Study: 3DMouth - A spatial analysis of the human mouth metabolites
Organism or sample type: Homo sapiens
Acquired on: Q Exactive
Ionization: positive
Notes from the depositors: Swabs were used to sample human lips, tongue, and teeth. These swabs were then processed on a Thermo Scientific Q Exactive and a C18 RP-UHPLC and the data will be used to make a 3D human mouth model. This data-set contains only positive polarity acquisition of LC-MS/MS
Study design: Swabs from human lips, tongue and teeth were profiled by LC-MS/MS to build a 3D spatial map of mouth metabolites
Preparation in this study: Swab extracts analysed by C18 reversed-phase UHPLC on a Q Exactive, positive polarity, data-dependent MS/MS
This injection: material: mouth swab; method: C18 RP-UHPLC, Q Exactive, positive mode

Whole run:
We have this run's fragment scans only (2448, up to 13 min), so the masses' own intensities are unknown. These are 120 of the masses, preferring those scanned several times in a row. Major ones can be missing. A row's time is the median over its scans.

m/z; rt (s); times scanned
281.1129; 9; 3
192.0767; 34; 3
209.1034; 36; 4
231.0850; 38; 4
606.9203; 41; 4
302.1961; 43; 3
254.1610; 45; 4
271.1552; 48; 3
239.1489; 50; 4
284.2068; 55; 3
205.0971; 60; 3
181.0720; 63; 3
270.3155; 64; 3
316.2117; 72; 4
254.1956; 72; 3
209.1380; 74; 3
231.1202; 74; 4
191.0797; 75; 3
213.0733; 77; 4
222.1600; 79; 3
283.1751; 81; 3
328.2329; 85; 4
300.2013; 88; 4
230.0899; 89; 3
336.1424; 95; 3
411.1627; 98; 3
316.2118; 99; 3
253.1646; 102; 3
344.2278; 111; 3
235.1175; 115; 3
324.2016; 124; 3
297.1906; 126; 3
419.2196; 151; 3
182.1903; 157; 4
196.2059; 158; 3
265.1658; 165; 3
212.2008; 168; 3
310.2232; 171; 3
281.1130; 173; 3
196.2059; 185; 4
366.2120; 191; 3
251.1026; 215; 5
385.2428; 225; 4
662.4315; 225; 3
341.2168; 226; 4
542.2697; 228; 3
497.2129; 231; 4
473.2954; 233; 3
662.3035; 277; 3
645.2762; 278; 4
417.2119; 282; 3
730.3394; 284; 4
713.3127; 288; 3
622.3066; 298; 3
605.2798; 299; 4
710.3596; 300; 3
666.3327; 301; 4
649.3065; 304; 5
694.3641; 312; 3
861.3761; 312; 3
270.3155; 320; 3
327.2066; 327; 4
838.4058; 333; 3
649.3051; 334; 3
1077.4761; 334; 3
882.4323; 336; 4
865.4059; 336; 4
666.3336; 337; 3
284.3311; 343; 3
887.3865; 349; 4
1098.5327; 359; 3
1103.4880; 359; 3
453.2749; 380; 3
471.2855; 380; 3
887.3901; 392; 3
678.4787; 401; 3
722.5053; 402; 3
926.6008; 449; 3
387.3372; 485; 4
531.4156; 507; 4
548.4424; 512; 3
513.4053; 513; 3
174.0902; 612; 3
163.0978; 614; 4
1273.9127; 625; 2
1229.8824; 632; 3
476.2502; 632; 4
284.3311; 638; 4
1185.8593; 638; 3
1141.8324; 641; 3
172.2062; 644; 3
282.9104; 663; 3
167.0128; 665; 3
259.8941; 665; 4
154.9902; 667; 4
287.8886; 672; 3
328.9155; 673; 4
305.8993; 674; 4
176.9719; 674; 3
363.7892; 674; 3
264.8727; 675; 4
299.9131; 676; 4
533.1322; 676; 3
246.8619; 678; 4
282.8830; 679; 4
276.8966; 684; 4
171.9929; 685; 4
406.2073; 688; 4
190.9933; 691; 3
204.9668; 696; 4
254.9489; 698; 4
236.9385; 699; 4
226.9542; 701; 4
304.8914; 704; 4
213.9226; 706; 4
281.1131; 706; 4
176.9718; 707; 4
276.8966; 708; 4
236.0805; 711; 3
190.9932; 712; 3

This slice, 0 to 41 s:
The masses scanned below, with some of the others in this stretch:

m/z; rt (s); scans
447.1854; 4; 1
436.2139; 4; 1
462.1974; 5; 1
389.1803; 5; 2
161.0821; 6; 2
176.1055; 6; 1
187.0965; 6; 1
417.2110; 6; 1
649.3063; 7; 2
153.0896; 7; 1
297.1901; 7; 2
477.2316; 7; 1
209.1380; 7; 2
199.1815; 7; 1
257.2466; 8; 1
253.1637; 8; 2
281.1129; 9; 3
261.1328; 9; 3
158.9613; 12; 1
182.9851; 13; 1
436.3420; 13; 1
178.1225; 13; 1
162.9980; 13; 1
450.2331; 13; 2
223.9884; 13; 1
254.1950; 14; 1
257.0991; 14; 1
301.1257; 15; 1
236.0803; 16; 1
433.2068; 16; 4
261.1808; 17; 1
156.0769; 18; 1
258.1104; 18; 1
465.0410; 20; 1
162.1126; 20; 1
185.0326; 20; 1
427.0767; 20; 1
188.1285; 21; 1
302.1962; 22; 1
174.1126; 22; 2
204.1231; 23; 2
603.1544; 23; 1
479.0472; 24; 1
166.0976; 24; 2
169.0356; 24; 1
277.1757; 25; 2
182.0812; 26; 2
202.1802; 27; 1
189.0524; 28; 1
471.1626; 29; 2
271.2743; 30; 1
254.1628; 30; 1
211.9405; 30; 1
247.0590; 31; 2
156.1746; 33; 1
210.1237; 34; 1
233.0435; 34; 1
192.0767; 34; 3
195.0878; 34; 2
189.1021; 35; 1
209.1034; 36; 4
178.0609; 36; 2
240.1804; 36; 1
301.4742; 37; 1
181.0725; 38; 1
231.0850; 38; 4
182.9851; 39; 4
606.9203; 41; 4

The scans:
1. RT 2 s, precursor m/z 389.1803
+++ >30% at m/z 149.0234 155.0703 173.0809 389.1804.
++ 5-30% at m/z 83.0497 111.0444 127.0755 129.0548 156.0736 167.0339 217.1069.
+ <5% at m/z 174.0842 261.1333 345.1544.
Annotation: [M+H]+ of C18H28O9; best candidate, uncertain: 1,4,7,14,17-pentaoxacyclotricosane-8,13,18,23-tetrone, O=C1CCCCC(=O)OCCOC(=O)CCCCC(=O)OCCOCCO1.
Assigned peaks:
389.1804 C18H29O9+ (precursor)
345.1544 C16H25O8+
261.1333 C12H21O6+
217.1069 C10H17O5+
167.0339 C8H7O4+
149.0234 C8H5O3+
129.0548 C6H9O3+
127.0755 C7H11O2+
111.0444 C6H7O2+
83.0497 C5H7O+
Candidates for C18H28O9 [M+H]+, with the chance of each:
1,4,7,14,17-pentaoxacyclotricosane-8,13,18,23-tetrone, O=C1CCCCC(=O)OCCOC(=O)CCCCC(=O)OCCOCCO1 (0.65)
something else (0.35)

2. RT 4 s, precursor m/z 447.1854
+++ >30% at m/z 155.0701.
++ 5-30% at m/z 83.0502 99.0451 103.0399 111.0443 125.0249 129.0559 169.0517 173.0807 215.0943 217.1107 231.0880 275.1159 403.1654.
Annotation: Low-mass fragments fit 129.0559 C6H9O3+, 103.0399 C4H7O3+, 99.0451 C5H7O2+, 83.0502 C5H7O+.

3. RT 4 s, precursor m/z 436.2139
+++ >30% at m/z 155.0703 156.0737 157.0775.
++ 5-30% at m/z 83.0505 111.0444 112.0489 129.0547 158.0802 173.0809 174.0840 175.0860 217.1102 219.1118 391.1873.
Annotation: Reads as magnesium adduct ion (MgC16H34N3O9+).

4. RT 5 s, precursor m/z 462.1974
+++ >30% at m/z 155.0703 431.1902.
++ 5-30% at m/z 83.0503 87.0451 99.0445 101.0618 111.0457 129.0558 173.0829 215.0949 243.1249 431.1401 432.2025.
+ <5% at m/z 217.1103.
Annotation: Low-mass fragments fit 129.0558 C6H9O3+, 87.0451 C4H7O2+, 83.0503 C5H7O+.

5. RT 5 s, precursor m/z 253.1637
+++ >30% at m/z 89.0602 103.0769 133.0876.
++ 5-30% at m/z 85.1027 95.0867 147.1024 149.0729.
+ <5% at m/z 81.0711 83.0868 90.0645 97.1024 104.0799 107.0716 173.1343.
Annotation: Tentative composition C11H25O6+. Much of the strong signal is not assigned to this ion.

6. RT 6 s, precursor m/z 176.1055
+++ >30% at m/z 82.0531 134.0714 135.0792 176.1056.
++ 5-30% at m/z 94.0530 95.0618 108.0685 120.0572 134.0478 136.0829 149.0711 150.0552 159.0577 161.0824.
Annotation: Low-mass fragments fit 134.0714 C7H8N3+.

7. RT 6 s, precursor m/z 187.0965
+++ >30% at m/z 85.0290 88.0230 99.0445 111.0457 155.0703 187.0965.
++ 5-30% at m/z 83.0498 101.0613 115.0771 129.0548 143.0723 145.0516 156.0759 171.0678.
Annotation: Reads as inorganic or metal-containing ion. A better scan would help confirm this.

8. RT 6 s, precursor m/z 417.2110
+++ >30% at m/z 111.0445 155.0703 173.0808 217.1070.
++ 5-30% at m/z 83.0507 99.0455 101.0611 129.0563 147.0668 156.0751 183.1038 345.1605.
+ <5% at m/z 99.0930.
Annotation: Likely formula C20H32O9 ([M+H]+, ion C20H33O9+).
Assigned peaks:
217.1070 C10H17O5+
111.0445 C6H7O2+
101.0611 C5H9O2+
Candidates for C20H32O9 [M+H]+, with the chance of each:
O=C1CCCCC(=O)OCCOCCOC(=O)CCCCC(=O)OCCCCO1 (in silico) (0.12)
CC1CCOC(=O)CCCCC(=O)OCCOCCOC(=O)CCCCC(=O)O1 (in silico) (0.03)
something else (0.85)

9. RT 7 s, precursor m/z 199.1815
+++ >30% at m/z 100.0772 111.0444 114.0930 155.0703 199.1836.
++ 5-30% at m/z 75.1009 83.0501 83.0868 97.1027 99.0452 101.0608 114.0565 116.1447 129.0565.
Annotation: Low-mass fragments fit 116.1447 C7H18N+, 83.0868 C6H11+, 83.0501 C5H7O+.

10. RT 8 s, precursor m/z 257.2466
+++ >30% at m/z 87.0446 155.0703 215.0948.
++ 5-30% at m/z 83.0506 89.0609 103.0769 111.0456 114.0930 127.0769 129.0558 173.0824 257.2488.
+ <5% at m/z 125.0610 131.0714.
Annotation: Low-mass fragments fit 87.0446 C4H7O2+.

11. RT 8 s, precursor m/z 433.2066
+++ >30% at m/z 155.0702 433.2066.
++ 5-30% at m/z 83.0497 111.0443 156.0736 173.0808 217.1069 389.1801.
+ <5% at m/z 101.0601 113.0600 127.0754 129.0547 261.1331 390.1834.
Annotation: [M+H]+ of C20H32O10; best candidate, uncertain: 1,4,7,14,17,20-hexaoxacyclohexacosane-8,13,21,26-tetrone, O=C1CCCCC(=O)OCCOCCOC(=O)CCCCC(=O)OCCOCCO1. Likely class: Carboxylic acids and derivatives.
Assigned peaks:
433.2066 C20H33O10+ (precursor)
389.1801 C18H29O9+
217.1069 C10H17O5+
127.0754 C7H11O2+
111.0443 C6H7O2+
83.0497 C5H7O+
Candidates for C20H32O10 [M+H]+, with the chance of each:
1,4,7,14,17,20-hexaoxacyclohexacosane-8,13,21,26-tetrone, O=C1CCCCC(=O)OCCOCCOC(=O)CCCCC(=O)OCCOCCO1 (0.67)
something else (0.33)

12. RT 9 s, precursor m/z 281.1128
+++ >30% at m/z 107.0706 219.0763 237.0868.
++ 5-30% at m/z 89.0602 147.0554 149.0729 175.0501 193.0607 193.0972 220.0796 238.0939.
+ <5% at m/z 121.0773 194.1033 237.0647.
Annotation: Ranked ion formulas (unconfirmed): C13H17N2O5+, score 0.78. Top candidate: [M+H]+ of C13H16N2O5. Assuming C13H17N2O5+: peaks explained: 237.0868 C11H13N2O4+, 219.0763 C11H11N2O3+, 193.0972 C10H13N2O2+, 193.0607 C9H9N2O3+, 175.0501 C9H7N2O2+, 147.0554 C8H7N2O+, 107.0706 C4H11O3+, 89.0602 C4H9O2+.

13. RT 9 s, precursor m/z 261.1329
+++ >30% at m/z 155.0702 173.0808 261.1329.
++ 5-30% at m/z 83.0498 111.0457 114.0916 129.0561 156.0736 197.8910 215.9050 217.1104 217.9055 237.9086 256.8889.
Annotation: Reads as magnesium adduct ion (MgC12H19N3O2+).

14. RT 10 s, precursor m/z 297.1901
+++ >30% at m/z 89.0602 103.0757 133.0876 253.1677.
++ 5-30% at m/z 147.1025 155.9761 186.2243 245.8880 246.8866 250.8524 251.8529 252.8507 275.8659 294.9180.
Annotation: [M+H]+ of C13H28O7; best candidate, uncertain: hexaethylene glycol monomethyl ether, COCCOCCOCCOCCOCCOCCO. A better scan would help confirm this.
Assigned peaks:
147.1025 C7H15O3+
103.0757 C5H11O2+
89.0602 C4H9O2+
Candidates for C13H28O7 [M+H]+, with the chance of each:
hexaethylene glycol monomethyl ether, COCCOCCOCCOCCOCCOCCO (0.52)
something else (0.48)

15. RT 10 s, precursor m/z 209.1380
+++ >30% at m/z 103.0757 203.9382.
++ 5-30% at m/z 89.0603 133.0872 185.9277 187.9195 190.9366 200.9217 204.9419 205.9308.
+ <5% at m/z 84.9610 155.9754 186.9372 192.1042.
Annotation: Composition C9H21O5+; not identified further. Much of the strong signal is not assigned to this ion.

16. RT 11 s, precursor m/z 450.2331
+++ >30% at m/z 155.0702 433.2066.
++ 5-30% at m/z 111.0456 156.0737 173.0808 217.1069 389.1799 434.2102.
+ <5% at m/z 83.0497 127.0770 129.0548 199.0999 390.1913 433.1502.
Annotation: Likely 1,4,7,14,17,20-hexaoxacyclohexacosane-8,13,21,26-tetrone, O=C1CCCCC(=O)OCCOCCOC(=O)CCCCC(=O)OCCOCCO1 (C20H32O10, [M+NH4]+). Likely class: Carboxylic acids and derivatives.
Assigned peaks:
433.2066 C20H33O10+
389.1799 C18H29O9+
217.1069 C10H17O5+
129.0548 C6H9O3+
83.0497 C5H7O+
Candidates for C20H32O10 [M+NH4]+, with the chance of each:
1,4,7,14,17,20-hexaoxacyclohexacosane-8,13,21,26-tetrone, O=C1CCCCC(=O)OCCOCCOC(=O)CCCCC(=O)OCCOCCO1 (0.74)
something else (0.26)

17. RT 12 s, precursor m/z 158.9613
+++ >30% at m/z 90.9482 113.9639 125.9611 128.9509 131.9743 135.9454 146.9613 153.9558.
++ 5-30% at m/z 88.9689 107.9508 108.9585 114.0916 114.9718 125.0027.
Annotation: Reads as salt cluster ion.

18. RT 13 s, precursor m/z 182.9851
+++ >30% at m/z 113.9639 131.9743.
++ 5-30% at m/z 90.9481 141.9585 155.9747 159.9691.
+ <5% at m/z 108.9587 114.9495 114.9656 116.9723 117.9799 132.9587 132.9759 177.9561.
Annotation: Reads as inorganic or metal-containing ion.

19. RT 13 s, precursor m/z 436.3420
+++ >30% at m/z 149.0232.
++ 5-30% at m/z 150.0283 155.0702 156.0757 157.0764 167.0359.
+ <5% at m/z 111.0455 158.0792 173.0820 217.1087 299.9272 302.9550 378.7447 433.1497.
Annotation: Likely formula C26H42O4 ([M+NH4]+, ion C26H46NO4+). Likely class: Benzene and substituted derivatives. A better scan would help confirm this.
Assigned peaks:
149.0232 C8H5O3+
Candidates for C26H42O4 [M+NH4]+, with the chance of each:
Dinonyl phthalate, CCCCCCCCCOC(=O)c1ccccc1C(=O)OCCCCCCCCC (0.07)
dinonan-2-yl benzene-1,3-dicarboxylate, CCCCCCCC(C)OC(=O)c1cccc(C(=O)OC(C)CCCCCCC)c1 (0.03)
something else (0.90)

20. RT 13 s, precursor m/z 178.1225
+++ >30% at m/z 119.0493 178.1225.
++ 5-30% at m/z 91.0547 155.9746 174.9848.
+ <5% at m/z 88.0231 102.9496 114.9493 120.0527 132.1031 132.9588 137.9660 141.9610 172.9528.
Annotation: Composition C11H16NO+; not identified further. A better scan would help confirm this.
Assigned peaks:
178.1225 C11H16NO+ (precursor)
119.0493 C8H7O+
91.0547 C7H7+

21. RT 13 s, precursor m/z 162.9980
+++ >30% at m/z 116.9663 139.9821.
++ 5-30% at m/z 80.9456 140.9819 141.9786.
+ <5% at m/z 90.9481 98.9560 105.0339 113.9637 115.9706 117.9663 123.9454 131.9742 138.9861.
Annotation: Reads as inorganic or metal-containing ion.

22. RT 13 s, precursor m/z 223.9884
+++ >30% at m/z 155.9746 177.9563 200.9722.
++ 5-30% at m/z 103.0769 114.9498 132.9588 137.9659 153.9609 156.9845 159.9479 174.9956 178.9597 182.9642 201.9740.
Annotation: Reads as inorganic or metal-containing ion.

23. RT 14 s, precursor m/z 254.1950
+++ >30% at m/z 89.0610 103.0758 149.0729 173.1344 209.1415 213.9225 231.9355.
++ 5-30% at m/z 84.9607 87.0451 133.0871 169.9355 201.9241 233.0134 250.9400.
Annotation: No annotation.

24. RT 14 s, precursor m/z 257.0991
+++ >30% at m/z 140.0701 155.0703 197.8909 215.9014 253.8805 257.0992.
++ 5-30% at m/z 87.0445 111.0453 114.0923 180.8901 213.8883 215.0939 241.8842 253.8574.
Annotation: Composition C10H18NaO6+; not identified further. Another ion of the same compound would help confirm this.

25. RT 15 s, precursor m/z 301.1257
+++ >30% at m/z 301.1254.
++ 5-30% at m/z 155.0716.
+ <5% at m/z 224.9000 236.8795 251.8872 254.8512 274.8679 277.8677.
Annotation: Tentative composition C12H22NaO7+. A better scan would help confirm this.

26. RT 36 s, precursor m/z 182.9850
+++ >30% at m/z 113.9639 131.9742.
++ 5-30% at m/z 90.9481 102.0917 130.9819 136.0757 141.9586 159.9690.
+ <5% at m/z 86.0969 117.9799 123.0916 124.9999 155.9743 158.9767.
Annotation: Reads as inorganic or metal-containing ion.

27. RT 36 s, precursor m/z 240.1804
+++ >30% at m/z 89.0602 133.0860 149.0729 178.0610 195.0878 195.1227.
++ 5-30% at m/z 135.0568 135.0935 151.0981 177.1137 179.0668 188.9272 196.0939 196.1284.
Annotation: Tentative composition C10H26NO5+. Much of the strong signal is not assigned to this ion.

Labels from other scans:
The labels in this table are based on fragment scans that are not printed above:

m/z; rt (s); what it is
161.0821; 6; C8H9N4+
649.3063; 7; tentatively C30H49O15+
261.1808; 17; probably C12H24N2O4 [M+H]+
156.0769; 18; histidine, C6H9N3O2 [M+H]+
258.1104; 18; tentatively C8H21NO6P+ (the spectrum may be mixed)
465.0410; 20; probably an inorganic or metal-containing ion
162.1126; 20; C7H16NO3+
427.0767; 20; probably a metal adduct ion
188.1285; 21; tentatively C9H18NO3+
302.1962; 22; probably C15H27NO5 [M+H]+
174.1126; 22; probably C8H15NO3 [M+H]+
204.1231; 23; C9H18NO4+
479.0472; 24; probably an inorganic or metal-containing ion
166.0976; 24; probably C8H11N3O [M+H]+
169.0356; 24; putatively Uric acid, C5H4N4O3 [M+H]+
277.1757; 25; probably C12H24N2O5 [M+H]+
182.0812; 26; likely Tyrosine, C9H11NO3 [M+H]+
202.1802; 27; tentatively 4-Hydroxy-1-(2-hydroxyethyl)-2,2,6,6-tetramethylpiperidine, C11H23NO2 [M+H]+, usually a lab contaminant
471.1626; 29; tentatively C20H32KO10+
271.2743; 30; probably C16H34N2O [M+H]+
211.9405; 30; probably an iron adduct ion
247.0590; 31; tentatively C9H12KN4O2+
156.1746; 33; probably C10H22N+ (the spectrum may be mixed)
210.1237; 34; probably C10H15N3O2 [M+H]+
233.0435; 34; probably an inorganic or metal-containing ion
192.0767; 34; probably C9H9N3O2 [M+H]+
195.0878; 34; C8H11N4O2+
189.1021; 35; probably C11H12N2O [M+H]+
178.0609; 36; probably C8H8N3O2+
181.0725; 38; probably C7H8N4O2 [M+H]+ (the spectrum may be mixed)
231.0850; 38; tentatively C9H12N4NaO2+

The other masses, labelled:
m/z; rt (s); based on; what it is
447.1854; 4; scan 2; unknown
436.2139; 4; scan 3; probably a magnesium adduct ion
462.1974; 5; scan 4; unknown
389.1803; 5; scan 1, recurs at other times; tentatively 1,4,7,14,17-pentaoxacyclotricosane-8,13,18,23-tetrone, C18H28O9 [M+H]+, usually a lab contaminant (perhaps background, or a peak's tail)
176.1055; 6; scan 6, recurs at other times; unknown (perhaps background, or a peak's tail)
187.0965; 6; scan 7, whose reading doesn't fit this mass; unknown
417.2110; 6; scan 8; probably C20H32O9 [M+H]+
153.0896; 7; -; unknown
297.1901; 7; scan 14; tentatively hexaethylene glycol monomethyl ether, C13H28O7 [M+H]+, usually a lab contaminant
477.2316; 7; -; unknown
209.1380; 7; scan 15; probably C9H21O5+ (the spectrum may be mixed)
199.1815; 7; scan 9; unknown
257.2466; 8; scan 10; unknown
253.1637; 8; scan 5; tentatively C11H25O6+ (the spectrum may be mixed)
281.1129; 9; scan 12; unknown
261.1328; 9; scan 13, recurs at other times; probably a magnesium adduct ion (perhaps background, or a peak's tail)
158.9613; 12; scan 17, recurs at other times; probably a salt cluster ion (perhaps background, or a peak's tail)
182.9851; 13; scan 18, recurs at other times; probably an inorganic or metal-containing ion (perhaps background, or a peak's tail)
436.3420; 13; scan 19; probably C26H42O4 [M+NH4]+
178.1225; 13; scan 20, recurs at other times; probably C11H16NO+ (perhaps background, or a peak's tail)
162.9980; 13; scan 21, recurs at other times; probably an inorganic or metal-containing ion (perhaps background, or a peak's tail)
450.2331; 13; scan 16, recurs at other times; likely 1,4,7,14,17,20-hexaoxacyclohexacosane-8,13,21,26-tetrone, C20H32O10 [M+NH4]+, usually a lab contaminant (perhaps background, or a peak's tail)
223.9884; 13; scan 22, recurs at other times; probably an inorganic or metal-containing ion (perhaps background, or a peak's tail)
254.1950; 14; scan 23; unknown
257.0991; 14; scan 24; probably C10H18NaO6+
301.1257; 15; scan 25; tentatively C12H22NaO7+
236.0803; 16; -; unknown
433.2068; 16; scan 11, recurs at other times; tentatively 1,4,7,14,17,20-hexaoxacyclohexacosane-8,13,21,26-tetrone, C20H32O10 [M+H]+, usually a lab contaminant (perhaps background, or a peak's tail)
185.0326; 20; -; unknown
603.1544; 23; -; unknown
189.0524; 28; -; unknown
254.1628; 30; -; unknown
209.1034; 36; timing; probably [M+NH4]+ of the molecule that gives 192.0767 (C9H9N3O2)
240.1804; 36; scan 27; tentatively C10H26NO5+ (the spectrum may be mixed)
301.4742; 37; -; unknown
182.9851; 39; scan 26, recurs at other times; probably an inorganic or metal-containing ion (perhaps background, or a peak's tail)
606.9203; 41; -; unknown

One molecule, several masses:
- At 34 s, 2 masses probably come from one molecule, C9H9N3O2: 192.0767 [M+H]+ and 209.1034 [M+NH4]+.